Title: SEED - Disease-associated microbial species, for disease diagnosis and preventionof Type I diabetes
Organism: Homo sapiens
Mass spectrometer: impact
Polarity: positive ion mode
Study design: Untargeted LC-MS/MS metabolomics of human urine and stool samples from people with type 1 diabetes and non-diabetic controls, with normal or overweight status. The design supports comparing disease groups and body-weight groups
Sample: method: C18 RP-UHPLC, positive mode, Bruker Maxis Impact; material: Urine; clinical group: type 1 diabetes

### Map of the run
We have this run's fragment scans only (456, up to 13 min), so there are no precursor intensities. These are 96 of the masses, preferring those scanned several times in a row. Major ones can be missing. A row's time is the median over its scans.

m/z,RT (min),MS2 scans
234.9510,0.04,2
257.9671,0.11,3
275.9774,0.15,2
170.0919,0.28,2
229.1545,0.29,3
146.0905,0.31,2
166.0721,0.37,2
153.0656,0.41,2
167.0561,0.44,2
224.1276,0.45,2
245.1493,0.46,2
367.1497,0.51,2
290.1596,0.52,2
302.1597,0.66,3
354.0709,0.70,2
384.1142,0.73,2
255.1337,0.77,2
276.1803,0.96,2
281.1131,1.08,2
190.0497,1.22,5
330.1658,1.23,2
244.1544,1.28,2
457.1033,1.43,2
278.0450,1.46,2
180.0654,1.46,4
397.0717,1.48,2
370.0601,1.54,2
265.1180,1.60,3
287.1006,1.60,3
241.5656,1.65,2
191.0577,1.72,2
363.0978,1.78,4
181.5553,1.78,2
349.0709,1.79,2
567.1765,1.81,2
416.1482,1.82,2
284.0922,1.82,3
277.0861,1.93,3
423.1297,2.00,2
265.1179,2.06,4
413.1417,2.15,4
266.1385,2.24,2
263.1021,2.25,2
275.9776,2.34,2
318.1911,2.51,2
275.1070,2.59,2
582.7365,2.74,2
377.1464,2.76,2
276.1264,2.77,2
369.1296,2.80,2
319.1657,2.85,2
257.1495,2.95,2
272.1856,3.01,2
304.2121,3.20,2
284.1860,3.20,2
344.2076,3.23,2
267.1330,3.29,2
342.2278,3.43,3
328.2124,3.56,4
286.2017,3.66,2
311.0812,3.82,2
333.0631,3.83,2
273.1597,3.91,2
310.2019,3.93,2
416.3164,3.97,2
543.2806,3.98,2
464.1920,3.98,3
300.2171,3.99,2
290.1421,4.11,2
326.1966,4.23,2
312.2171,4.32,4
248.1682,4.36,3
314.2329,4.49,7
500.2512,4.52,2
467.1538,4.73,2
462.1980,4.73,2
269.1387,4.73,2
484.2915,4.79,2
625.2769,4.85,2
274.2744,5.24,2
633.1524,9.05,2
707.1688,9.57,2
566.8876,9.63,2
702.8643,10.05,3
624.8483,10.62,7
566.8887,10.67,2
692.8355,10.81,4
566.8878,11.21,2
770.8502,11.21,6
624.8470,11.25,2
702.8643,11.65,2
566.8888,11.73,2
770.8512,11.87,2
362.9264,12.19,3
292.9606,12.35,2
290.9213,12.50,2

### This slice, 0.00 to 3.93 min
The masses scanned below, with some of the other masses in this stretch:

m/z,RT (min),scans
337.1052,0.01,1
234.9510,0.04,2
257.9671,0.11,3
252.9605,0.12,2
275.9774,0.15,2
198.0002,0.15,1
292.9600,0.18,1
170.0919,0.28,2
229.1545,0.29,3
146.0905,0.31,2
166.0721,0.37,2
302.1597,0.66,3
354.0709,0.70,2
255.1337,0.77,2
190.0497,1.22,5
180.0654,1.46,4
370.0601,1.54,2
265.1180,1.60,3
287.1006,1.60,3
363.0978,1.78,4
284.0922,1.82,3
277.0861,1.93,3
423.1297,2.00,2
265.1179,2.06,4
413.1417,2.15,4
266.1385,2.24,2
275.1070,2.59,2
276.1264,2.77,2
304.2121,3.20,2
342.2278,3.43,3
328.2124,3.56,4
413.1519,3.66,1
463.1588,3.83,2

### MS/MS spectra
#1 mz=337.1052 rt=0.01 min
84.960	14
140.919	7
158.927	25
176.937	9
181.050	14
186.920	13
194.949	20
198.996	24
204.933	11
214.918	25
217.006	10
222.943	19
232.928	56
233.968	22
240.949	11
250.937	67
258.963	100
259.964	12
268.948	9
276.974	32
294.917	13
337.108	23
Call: Ion formula probably C18H18NaO5+. Another ion of the same compound would help confirm this. Much of the strong signal is not assigned to this ion.

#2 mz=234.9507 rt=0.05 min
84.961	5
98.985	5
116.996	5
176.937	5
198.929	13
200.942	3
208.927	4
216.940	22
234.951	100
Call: Reads as inorganic or metal-containing ion. This scan alone may not settle the call. Estimated probability 0.78.

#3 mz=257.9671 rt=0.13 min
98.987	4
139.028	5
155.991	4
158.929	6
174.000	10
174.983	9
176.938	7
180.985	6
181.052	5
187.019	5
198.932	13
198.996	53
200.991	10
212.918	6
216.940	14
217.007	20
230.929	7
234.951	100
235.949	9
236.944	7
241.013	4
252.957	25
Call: Reads as inorganic or metal-containing ion. Estimated probability 0.80.

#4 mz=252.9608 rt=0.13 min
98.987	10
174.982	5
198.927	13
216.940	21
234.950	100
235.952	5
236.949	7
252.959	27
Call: Reads as inorganic or metal-containing ion. Estimated probability 0.80.

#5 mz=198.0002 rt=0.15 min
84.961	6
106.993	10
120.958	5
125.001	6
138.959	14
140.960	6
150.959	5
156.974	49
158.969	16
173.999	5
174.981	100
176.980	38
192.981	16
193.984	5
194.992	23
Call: Reads as inorganic or metal-containing ion. Estimated probability 0.80.

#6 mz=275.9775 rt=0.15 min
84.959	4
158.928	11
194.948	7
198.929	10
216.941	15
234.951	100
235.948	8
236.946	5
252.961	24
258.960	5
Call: Reads as inorganic or metal-containing ion. Estimated probability 0.80.

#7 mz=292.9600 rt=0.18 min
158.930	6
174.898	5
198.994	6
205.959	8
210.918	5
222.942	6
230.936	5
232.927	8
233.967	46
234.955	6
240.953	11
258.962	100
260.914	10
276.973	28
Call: Reads as inorganic or metal-containing ion. Estimated probability 0.80.

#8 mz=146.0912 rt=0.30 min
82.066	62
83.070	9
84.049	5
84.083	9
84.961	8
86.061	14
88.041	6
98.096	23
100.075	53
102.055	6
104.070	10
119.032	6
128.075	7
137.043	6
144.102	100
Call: The ion is C5H12N3O2+. This scan alone may not settle the call.

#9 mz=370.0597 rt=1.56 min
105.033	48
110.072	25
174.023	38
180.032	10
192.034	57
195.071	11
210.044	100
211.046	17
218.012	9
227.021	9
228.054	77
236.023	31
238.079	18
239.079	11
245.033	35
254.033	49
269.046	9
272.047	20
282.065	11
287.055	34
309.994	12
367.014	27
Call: Tentative formulas, best first: C15H16NO8S+ 0.48. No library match.

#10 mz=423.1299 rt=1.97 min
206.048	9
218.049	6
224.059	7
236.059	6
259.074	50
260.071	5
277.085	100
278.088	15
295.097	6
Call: Tentative formulas, best first: C21H19N4O6+ 0.09. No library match.

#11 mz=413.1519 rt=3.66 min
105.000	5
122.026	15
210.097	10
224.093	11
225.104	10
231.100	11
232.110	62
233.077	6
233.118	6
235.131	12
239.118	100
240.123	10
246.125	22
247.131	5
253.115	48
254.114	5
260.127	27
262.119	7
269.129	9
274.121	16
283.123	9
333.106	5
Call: Tentative formulas, best first: C22H25N2O4S+ 0.16. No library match.

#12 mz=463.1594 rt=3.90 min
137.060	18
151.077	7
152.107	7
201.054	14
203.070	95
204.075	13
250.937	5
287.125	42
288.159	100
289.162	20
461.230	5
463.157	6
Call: Ion formula probably C21H28NaO10+. This scan alone may not settle the call. Estimated probability 0.71.
Peaks: 137.060 C8H9O2+ | 151.077 C9H11O2+ | 287.125 C15H20NaO4+ | 463.157 precursor

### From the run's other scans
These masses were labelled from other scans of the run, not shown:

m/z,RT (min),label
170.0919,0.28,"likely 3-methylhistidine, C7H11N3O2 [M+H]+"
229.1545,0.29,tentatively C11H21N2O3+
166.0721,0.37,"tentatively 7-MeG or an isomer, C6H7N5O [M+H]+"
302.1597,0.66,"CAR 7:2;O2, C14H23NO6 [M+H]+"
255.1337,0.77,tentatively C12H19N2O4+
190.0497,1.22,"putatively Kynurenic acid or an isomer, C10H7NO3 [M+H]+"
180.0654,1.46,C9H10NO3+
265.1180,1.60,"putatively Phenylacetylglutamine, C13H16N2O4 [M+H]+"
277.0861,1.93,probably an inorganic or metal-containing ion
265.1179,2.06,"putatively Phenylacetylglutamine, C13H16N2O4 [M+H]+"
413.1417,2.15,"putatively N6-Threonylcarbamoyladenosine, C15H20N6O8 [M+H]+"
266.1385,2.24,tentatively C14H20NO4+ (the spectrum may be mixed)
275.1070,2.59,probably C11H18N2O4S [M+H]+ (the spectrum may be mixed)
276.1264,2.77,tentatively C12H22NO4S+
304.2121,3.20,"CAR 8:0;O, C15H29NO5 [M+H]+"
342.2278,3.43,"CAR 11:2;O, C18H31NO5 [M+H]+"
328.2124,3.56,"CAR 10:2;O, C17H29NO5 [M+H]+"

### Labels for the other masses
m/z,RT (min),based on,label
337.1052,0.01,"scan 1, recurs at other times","tentatively C18H18NaO5+ (the spectrum may be mixed) (perhaps background, or a peak's tail)"
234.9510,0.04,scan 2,probably an inorganic or metal-containing ion
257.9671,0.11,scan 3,probably an inorganic or metal-containing ion
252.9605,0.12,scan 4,probably an inorganic or metal-containing ion
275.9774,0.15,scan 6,probably an inorganic or metal-containing ion
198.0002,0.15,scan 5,probably an inorganic or metal-containing ion
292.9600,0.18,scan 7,probably an inorganic or metal-containing ion
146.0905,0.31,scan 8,probably C5H12N3O2+
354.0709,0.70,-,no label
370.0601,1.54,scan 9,no label
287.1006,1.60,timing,probably [M+Na]+ of the molecule that gives 265.1180 (putatively Phenylacetylglutamine)
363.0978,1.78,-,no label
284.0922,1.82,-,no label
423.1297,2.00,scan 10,no label
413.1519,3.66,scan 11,no label
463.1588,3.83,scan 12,tentatively C21H28NaO10+

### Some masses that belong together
- At 1.60 min, 2 masses probably come from one molecule, putatively Phenylacetylglutamine (C13H16N2O4): 265.1180 [M+H]+ and 287.1006 [M+Na]+.